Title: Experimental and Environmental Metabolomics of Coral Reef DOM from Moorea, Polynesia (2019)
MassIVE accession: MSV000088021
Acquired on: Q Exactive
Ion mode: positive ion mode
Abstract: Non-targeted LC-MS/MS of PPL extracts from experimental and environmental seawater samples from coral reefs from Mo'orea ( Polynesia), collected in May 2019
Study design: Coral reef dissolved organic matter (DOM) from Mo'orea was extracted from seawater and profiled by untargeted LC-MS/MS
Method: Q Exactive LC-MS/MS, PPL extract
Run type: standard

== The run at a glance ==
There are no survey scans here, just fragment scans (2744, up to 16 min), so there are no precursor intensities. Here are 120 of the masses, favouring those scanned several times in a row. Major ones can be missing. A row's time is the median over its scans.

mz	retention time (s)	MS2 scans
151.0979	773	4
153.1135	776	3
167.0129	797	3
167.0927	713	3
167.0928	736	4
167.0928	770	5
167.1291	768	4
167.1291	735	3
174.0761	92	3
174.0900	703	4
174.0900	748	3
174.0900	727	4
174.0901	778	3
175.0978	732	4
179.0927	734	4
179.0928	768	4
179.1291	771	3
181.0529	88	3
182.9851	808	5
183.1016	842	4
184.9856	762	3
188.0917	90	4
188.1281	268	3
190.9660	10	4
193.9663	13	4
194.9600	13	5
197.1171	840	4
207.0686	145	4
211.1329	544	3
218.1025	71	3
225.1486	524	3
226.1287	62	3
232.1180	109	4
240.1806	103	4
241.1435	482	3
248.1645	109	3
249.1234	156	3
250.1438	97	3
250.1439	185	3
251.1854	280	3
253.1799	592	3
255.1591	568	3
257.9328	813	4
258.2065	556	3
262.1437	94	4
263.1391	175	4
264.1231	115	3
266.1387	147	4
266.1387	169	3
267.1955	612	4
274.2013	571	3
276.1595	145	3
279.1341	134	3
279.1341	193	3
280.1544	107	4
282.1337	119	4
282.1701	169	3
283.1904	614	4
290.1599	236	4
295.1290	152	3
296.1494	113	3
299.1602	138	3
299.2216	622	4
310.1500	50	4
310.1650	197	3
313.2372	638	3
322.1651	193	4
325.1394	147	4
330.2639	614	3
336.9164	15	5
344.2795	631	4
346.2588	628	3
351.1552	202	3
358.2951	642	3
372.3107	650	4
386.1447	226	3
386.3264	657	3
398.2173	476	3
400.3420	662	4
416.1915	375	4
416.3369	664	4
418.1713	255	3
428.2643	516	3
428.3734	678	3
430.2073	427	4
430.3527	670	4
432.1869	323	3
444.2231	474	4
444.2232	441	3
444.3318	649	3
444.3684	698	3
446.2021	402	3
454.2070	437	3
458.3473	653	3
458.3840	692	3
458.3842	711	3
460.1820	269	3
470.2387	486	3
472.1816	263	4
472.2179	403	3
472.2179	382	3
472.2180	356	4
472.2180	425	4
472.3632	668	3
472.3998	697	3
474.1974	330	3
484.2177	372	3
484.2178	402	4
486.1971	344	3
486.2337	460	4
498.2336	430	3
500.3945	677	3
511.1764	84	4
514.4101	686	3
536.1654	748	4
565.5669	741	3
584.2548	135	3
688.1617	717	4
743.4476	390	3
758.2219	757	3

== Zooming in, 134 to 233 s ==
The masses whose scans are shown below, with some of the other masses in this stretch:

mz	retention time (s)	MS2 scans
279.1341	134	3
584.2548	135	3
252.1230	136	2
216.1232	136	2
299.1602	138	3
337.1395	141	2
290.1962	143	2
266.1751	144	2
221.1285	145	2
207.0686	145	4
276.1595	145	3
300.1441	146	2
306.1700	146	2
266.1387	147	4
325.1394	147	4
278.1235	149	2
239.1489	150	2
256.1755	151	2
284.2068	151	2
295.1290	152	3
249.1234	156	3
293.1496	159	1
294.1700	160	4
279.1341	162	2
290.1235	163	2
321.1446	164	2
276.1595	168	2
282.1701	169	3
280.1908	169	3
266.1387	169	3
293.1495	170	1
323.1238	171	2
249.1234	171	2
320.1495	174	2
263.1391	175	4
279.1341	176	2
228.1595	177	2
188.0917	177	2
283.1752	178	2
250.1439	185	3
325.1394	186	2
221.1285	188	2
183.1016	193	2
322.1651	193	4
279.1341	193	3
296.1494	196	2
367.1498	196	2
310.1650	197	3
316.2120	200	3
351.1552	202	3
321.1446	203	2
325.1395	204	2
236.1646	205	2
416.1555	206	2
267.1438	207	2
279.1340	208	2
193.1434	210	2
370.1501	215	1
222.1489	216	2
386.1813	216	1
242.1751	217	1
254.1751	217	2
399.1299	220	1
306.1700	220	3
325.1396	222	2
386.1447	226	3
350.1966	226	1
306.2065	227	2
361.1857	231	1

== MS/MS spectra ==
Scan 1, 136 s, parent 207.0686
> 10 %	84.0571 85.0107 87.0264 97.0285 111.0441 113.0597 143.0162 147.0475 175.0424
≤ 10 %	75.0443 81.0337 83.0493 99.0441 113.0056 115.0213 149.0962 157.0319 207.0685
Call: C8H15O4S+; most likely C8H14O4S as [M+H]+. No structure assigned.
Annotated peaks:
- 81.0337: C5H5O+
- 83.0493: C5H7O+
- 85.0107: C4H5S+
- 87.0264: C4H7S+
- 97.0285: C5H5O2+
- 99.0441: C5H7O2+
- 111.0441: C6H7O2+
- 113.0056: C5H5OS+
- 113.0597: C6H9O2+
- 115.0213: C5H7OS+
- 143.0162: C6H7O2S+
- 147.0475: C6H11O2S+
- 157.0319: C7H9O2S+
- 175.0424: C7H11O3S+
- 207.0685: precursor

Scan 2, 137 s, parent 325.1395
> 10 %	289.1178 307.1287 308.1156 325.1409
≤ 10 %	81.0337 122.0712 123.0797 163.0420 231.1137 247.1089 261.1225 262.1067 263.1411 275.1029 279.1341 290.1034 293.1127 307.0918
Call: C15H21N2O6+; most likely C15H20N2O6 as [M+H]+. No structure assigned.
Annotated peaks:
- 81.0337: C5H5O+
- 123.0797: C8H11O+
- 231.1137: C13H15N2O2+
- 247.1089: C13H15N2O3+
- 261.1225: C14H17N2O3+
- 262.1067: C14H16NO4+
- 275.1029: C14H15N2O4+
- 279.1341: C14H19N2O4+
- 289.1178: C15H17N2O4+
- 290.1034: C15H16NO5+
- 293.1127: C14H17N2O5+
- 307.1287: C15H19N2O5+
- 325.1409: precursor

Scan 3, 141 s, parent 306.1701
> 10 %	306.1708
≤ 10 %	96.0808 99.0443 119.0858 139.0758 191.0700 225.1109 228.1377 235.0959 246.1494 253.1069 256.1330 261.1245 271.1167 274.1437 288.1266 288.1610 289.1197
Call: [M+H]+ of C17H23NO4; a weak lead is COC1CC=C2CCN3CCCC4(O)COC(=O)C=C4C23C1 or something close to it.
Annotated peaks:
- 96.0808: C6H10N+
- 99.0443: C5H7O2+
- 119.0858: C9H11+
- 139.0758: C8H11O2+
- 191.0700: C11H11O3+
- 228.1377: C15H18NO+
- 235.0959: C13H15O4+
- 246.1494: C15H20NO2+
- 256.1330: C16H18NO2+
- 274.1437: C16H20NO3+
- 306.1708: precursor
Chance of each structure for C17H23NO4 [M+H]+:
- COC1CC=C2CCN3CCCC4(O)COC(=O)C=C4C23C1: 19%
- other: 81%

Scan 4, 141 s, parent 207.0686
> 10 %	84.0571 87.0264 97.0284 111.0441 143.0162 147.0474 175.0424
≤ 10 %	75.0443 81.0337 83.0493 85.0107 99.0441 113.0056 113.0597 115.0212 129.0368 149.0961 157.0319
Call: C8H15O4S+; most likely C8H14O4S as [M+H]+. No structure assigned.
Annotated peaks:
- 81.0337: C5H5O+
- 83.0493: C5H7O+
- 85.0107: C4H5S+
- 87.0264: C4H7S+
- 97.0284: C5H5O2+
- 99.0441: C5H7O2+
- 111.0441: C6H7O2+
- 113.0056: C5H5OS+
- 113.0597: C6H9O2+
- 115.0212: C5H7OS+
- 143.0162: C6H7O2S+
- 147.0474: C6H11O2S+
- 157.0319: C7H9O2S+
- 175.0424: C7H11O3S+

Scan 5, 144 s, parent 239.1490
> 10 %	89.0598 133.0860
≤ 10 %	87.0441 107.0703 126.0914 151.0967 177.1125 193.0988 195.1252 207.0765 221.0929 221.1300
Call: Likely pentaethylene glycol, OCCOCCOCCOCCOCCO (C10H22O6, [M+H]+). Likely class: Organooxygen compounds.
Annotated peaks:
- 89.0598: C4H9O2+ (*CCOCCO)
- 133.0860: C6H13O3+ (*CCOCCOCCO)
Chance of each structure for C10H22O6 [M+H]+:
- pentaethylene glycol, OCCOCCOCCOCCOCCO: 85%
- other: 15%

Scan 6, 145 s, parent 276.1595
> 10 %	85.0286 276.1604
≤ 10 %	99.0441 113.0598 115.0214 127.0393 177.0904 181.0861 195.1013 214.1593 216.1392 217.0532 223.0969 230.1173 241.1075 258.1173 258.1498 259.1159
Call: C16H22NO3+; most likely C16H21NO3 as [M+H]+. No structure assigned.
Annotated peaks:
- 85.0286: C4H5O2+
- 113.0598: C6H9O2+
- 127.0393: C6H7O3+
- 181.0861: C10H13O3+
- 195.1013: C11H15O3+
- 214.1593: C15H20N+
- 216.1392: C14H18NO+
- 230.1173: C14H16NO2+
- 258.1498: C16H20NO2+
- 276.1604: precursor

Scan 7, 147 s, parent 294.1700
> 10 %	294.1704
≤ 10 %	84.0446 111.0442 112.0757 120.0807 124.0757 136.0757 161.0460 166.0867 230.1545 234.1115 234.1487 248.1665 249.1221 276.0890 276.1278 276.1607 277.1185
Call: Ion formula probably C16H24NO4+.
Annotated peaks:
- 84.0446: C4H6NO+
- 111.0442: C6H7O2+
- 112.0757: C6H10NO+
- 120.0807: C8H10N+
- 124.0757: C7H10NO+
- 136.0757: C8H10NO+
- 166.0867: C9H12NO2+
- 230.1545: C15H20NO+
- 234.1487: C14H20NO2+
- 294.1704: precursor

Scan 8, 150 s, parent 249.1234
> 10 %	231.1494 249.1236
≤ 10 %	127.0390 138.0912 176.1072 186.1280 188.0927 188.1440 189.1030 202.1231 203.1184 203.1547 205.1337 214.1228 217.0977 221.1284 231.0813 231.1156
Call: Composition C13H17N2O3+; not identified further.

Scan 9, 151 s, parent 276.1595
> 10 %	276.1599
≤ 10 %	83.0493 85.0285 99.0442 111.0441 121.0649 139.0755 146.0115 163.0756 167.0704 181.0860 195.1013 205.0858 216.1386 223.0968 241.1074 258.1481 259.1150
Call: Ion formula probably C16H22NO3+.
Annotated peaks:
- 83.0493: C5H7O+
- 85.0285: C4H5O2+
- 99.0442: C5H7O2+
- 111.0441: C6H7O2+
- 121.0649: C8H9O+
- 139.0755: C8H11O2+
- 163.0756: C10H11O2+
- 167.0704: C9H11O3+
- 181.0860: C10H13O3+
- 195.1013: C11H15O3+
- 205.0858: C12H13O3+
- 216.1386: C14H18NO+
- 258.1481: C16H20NO2+
- 276.1599: precursor

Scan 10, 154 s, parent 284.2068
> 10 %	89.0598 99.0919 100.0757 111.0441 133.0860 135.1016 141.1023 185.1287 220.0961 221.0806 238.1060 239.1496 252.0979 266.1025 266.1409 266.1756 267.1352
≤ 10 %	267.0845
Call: Composition C12H30NO6+; not identified further. A better scan would help confirm this.

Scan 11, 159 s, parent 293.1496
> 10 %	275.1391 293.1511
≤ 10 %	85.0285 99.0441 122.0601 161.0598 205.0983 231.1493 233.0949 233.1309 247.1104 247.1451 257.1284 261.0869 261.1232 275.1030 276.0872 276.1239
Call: Composition C15H21N2O4+; not identified further.
Annotated peaks:
- 85.0285: C4H5O2+
- 99.0441: C5H7O2+
- 122.0601: C7H8NO+
- 161.0598: C10H9O2+
- 231.1493: C14H19N2O+
- 247.1451: C14H19N2O2+
- 257.1284: C15H17N2O2+
- 261.1232: C14H17N2O3+
- 275.1391: C15H19N2O3+
- 276.1239: C15H18NO4+
- 293.1511: precursor

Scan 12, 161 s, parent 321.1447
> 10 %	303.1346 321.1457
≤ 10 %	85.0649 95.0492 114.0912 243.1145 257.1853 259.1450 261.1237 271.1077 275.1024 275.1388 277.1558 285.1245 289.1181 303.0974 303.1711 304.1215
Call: Composition C16H21N2O5+; not identified further.
Annotated peaks:
- 85.0649: C5H9O+
- 95.0492: C6H7O+
- 114.0912: C6H12NO+
- 259.1450: C15H19N2O2+
- 261.1237: C14H17N2O3+
- 271.1077: C15H15N2O3+
- 275.1024: C14H15N2O4+
- 275.1388: C15H19N2O3+
- 277.1558: C15H21N2O3+
- 289.1181: C15H17N2O4+
- 303.1346: C16H19N2O4+
- 321.1457: precursor

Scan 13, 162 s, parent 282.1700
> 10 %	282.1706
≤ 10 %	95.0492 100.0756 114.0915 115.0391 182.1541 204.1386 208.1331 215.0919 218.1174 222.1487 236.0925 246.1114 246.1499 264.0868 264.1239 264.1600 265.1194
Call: Composition C15H24NO4+; not identified further.
Annotated peaks:
- 95.0492: C6H7O+
- 100.0756: C5H10NO+
- 114.0915: C6H12NO+
- 115.0391: C5H7O3+
- 182.1541: C11H20NO+
- 204.1386: C13H18NO+
- 208.1331: C12H18NO2+
- 218.1174: C13H16NO2+
- 222.1487: C13H20NO2+
- 246.1499: C15H20NO2+
- 264.1600: C15H22NO3+
- 282.1706: precursor

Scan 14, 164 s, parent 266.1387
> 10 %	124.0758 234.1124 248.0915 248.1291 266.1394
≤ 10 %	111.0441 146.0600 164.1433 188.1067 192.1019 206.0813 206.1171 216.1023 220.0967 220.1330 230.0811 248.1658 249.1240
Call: Composition C14H20NO4+; not identified further.
Annotated peaks:
- 111.0441: C6H7O2+
- 124.0758: C7H10NO+
- 146.0600: C9H8NO+
- 164.1433: C11H18N+
- 188.1067: C12H14NO+
- 192.1019: C11H14NO2+
- 206.0813: C11H12NO3+
- 206.1171: C12H16NO2+
- 216.1023: C13H14NO2+
- 220.0967: C12H14NO3+
- 220.1330: C13H18NO2+
- 234.1124: C13H16NO3+
- 248.1291: C14H18NO3+
- 266.1394: precursor

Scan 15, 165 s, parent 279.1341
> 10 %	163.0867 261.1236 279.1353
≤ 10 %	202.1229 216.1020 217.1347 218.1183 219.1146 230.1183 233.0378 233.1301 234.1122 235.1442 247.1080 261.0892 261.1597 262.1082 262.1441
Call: Composition C14H19N2O4+; not identified further.
Annotated peaks:
- 163.0867: C9H11N2O+
- 202.1229: C13H16NO+
- 216.1020: C13H14NO2+
- 218.1183: C13H16NO2+
- 234.1122: C13H16NO3+
- 235.1442: C13H19N2O2+
- 247.1080: C13H15N2O3+
- 261.1236: C14H17N2O3+
- 262.1082: C14H16NO4+
- 279.1353: precursor

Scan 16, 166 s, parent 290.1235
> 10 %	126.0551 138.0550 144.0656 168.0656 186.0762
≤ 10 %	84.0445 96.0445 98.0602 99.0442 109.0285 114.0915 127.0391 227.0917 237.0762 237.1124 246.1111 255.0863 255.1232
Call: Composition C12H20NO7+; not identified further. Likely class: Organooxygen compounds.
Annotated peaks:
- 84.0445: C4H6NO+
- 96.0445: C5H6NO+
- 98.0602: C5H8NO+
- 99.0442: C5H7O2+
- 109.0285: C6H5O2+
- 114.0915: C6H12NO+
- 126.0551: C6H8NO2+
- 127.0391: C6H7O3+
- 138.0550: C7H8NO2+
- 144.0656: C6H10NO3+
- 168.0656: C8H10NO3+
- 186.0762: C8H12NO4+
- 227.0917: C11H15O5+
- 237.0762: C12H13O5+
- 255.0863: C12H15O6+

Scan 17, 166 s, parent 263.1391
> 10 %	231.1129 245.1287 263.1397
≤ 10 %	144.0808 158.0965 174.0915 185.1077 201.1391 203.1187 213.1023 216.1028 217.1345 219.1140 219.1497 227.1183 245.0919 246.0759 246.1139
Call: Composition C14H19N2O3+; not identified further.
Annotated peaks:
- 144.0808: C10H10N+
- 158.0965: C11H12N+
- 174.0915: C11H12NO+
- 185.1077: C12H13N2+
- 201.1391: C13H17N2+
- 203.1187: C12H15N2O+
- 213.1023: C13H13N2O+
- 216.1028: C13H14NO2+
- 217.1345: C13H17N2O+
- 219.1497: C13H19N2O+
- 227.1183: C14H15N2O+
- 231.1129: C13H15N2O2+
- 245.1287: C14H17N2O2+
- 263.1397: precursor

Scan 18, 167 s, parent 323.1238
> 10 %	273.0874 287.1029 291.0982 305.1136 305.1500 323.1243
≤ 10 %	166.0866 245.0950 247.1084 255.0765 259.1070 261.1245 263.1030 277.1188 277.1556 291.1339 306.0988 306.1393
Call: Composition C15H19N2O6+; not identified further.
Annotated peaks:
- 166.0866: C9H12NO2+
- 247.1084: C13H15N2O3+
- 255.0765: C14H11N2O3+
- 259.1070: C14H15N2O3+
- 261.1245: C14H17N2O3+
- 263.1030: C13H15N2O4+
- 273.0874: C14H13N2O4+
- 277.1188: C14H17N2O4+
- 287.1029: C15H15N2O4+
- 291.0982: C14H15N2O5+
- 305.1136: C15H17N2O5+
- 323.1243: precursor

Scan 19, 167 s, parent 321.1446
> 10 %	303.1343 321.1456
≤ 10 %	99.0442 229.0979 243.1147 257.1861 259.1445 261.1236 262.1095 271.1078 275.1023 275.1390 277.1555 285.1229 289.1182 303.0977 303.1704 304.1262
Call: Composition C16H21N2O5+; not identified further.
Annotated peaks:
- 99.0442: C5H7O2+
- 229.0979: C13H13N2O2+
- 259.1445: C15H19N2O2+
- 261.1236: C14H17N2O3+
- 271.1078: C15H15N2O3+
- 275.1023: C14H15N2O4+
- 275.1390: C15H19N2O3+
- 277.1555: C15H21N2O3+
- 285.1229: C16H17N2O3+
- 289.1182: C15H17N2O4+
- 303.1343: C16H19N2O4+
- 321.1456: precursor

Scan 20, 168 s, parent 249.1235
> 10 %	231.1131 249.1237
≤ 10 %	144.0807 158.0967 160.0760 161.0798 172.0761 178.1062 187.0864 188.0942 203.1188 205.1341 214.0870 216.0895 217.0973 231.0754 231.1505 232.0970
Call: Composition C13H17N2O3+; not identified further.
Annotated peaks:
- 203.1188: C12H15N2O+
- 231.1131: C13H15N2O2+
- 249.1237: precursor

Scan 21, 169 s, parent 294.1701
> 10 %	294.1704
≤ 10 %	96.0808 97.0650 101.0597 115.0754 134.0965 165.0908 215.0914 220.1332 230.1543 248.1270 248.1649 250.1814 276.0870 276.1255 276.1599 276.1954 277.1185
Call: Composition C16H24NO4+; not identified further.
Annotated peaks:
- 96.0808: C6H10N+
- 97.0650: C6H9O+
- 101.0597: C5H9O2+
- 115.0754: C6H11O2+
- 134.0965: C9H12N+
- 165.0908: C10H13O2+
- 220.1332: C13H18NO2+
- 230.1543: C15H20NO+
- 248.1649: C15H22NO2+
- 276.1599: C16H22NO3+
- 294.1704: precursor

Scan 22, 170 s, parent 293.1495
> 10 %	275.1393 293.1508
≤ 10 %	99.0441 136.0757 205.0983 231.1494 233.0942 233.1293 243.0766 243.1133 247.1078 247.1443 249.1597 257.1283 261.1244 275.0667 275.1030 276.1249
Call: Composition C15H21N2O4+; not identified further.
Annotated peaks:
- 99.0441: C5H7O2+
- 136.0757: C8H10NO+
- 231.1494: C14H19N2O+
- 233.1293: C13H17N2O2+
- 243.1133: C14H15N2O2+
- 247.1078: C13H15N2O3+
- 247.1443: C14H19N2O2+
- 249.1597: C14H21N2O2+
- 257.1283: C15H17N2O2+
- 261.1244: C14H17N2O3+
- 275.1393: C15H19N2O3+
- 293.1508: precursor

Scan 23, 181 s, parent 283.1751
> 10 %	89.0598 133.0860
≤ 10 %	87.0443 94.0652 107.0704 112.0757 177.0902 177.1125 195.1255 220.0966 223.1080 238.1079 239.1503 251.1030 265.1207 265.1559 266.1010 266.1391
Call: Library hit: Hexaethylene glycol; C12H26O7; [M+H]+; OCCOCCOCCOCCOCCOCCO.
Annotated peaks:
- 87.0443: C4H7O2+
- 89.0598: C4H9O2+ (*CCOCCO)
- 133.0860: C6H13O3+ (*CCOCCOCCO)
- 177.1125: C8H17O4+ (*CCOCCOCCOCCO)

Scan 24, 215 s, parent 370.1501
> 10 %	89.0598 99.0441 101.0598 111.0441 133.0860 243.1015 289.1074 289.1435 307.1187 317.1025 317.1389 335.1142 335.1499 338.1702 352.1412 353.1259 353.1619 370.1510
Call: C17H24NO8+; most likely C17H20O8 as [M+NH4]+. No structure assigned.
Annotated peaks:
- 89.0598: C4H9O2+
- 99.0441: C5H7O2+
- 101.0598: C5H9O2+
- 111.0441: C6H7O2+
- 133.0860: C6H13O3+
- 243.1015: C15H15O3+
- 289.1074: C16H17O5+
- 307.1187: C16H19O6+
- 317.1025: C17H17O6+
- 370.1510: precursor

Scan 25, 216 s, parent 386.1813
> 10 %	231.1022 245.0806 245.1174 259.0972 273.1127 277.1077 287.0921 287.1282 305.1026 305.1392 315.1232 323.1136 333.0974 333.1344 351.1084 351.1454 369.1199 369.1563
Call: C18H28NO8+; most likely C18H24O8 as [M+NH4]+. No structure assigned.
Annotated peaks:
- 245.1174: C15H17O3+
- 259.0972: C15H15O4+
- 273.1127: C16H17O4+
- 277.1077: C15H17O5+
- 287.0921: C16H15O5+
- 287.1282: C17H19O4+
- 305.1026: C16H17O6+
- 305.1392: C17H21O5+
- 315.1232: C18H19O5+
- 323.1136: C16H19O7+
- 333.1344: C18H21O6+

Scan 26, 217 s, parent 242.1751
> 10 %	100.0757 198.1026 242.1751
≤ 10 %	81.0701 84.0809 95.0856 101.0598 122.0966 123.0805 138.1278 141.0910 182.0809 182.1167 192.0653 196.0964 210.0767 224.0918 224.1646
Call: Ion formula probably C13H24NO3+.
Annotated peaks:
- 81.0701: C6H9+
- 84.0809: C5H10N+
- 95.0856: C7H11+
- 100.0757: C5H10NO+
- 101.0598: C5H9O2+
- 122.0966: C8H12N+
- 123.0805: C8H11O+
- 138.1278: C9H16N+
- 141.0910: C8H13O2+
- 182.1167: C10H16NO2+
- 224.1646: C13H22NO2+
- 242.1751: precursor

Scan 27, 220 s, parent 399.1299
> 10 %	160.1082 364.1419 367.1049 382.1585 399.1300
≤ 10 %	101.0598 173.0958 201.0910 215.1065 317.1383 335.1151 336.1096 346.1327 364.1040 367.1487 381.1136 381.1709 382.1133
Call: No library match. No formula scored well. Neutral losses: CH4O to 367.1049, CH2O2 + H2O to 335.1151. Low-mass fragments fit 173.0958 C12H13O+, 160.1082 C6H14N3O2+, 101.0598 C5H9O2+.

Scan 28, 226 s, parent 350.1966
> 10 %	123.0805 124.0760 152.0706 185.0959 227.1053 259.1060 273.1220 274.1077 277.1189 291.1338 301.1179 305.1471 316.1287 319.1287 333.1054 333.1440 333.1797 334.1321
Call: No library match. No formula scored well. Low-mass fragments fit 152.0706 C8H10NO2+, 124.0760 C7H10NO+, 123.0805 C8H11O+.

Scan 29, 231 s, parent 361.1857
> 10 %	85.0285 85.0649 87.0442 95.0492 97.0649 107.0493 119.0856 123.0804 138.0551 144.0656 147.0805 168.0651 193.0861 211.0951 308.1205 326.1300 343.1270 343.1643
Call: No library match. No formula scored well. Low-mass fragments fit 168.0651 C8H10NO3+, 144.0656 C6H10NO3+, 138.0551 C7H8NO2+, 123.0804 C8H11O+, 119.0856 C9H11+, 107.0493 C7H7O+, 97.0649 C6H9O+, 95.0492 C6H7O+, 87.0442 C4H7O2+, 85.0649 C5H9O+, 85.0285 C4H5O2+.

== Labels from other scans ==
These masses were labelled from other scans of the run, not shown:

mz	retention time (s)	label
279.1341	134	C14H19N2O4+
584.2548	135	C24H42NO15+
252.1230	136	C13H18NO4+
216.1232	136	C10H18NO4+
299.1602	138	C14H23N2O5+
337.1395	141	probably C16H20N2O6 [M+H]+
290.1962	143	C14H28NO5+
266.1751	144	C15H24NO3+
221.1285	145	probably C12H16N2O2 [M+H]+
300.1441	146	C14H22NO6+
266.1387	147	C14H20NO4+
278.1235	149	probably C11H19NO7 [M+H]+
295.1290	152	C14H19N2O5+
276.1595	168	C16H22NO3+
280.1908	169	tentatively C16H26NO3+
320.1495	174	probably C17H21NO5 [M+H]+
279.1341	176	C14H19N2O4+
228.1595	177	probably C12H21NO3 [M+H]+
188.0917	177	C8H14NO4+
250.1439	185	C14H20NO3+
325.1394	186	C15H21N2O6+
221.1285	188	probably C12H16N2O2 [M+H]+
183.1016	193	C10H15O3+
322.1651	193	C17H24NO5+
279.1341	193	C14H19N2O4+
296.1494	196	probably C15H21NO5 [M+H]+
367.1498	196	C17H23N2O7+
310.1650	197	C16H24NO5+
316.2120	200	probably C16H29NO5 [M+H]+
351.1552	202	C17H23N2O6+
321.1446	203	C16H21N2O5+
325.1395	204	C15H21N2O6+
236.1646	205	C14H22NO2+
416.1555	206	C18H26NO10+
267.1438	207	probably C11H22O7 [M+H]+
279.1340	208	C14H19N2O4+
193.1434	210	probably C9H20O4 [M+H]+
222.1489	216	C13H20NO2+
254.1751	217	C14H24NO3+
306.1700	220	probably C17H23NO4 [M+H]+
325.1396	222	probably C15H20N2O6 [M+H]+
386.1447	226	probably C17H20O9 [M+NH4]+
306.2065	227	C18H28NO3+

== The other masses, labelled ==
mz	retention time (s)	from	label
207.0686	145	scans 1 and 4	probably C8H14O4S [M+H]+
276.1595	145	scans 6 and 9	probably C16H21NO3 [M+H]+
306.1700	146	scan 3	tentatively COC1CC=C2CCN3CCCC4(O)COC(=O)C=C4C23C1 or an isomer, C17H23NO4 [M+H]+
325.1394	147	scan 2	probably C15H20N2O6 [M+H]+
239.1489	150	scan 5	likely pentaethylene glycol, C10H22O6 [M+H]+, usually a lab contaminant
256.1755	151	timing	probably [M+NH4]+ of the molecule that gives 239.1489 (likely pentaethylene glycol), usually a lab contaminant
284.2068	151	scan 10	probably C12H30NO6+
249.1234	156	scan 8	probably C13H17N2O3+
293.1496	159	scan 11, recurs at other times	C15H21N2O4+ (perhaps background, or a peak's tail)
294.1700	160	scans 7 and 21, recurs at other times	tentatively C16H24NO4+ (perhaps background, or a peak's tail)
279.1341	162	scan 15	C14H19N2O4+
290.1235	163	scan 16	C12H20NO7+
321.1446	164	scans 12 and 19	C16H21N2O5+
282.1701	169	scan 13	C15H24NO4+
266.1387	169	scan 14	C14H20NO4+
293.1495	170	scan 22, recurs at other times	C15H21N2O4+ (perhaps background, or a peak's tail)
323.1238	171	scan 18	C15H19N2O6+
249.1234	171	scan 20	C13H17N2O3+
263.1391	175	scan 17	C14H19N2O3+
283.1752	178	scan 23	putatively Hexaethylene glycol, C12H26O7 [M+H]+, usually a lab contaminant
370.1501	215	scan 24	probably C17H20O8 [M+NH4]+
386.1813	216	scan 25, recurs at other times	probably C18H24O8 [M+NH4]+ (perhaps background, or a peak's tail)
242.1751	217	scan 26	tentatively C13H24NO3+
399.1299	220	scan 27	no label
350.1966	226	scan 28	no label
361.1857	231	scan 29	no label

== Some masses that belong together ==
- At 150 s, 2 masses probably come from one molecule, likely pentaethylene glycol (C10H22O6), usually a lab contaminant: 239.1489 [M+H]+ and 256.1755 [M+NH4]+.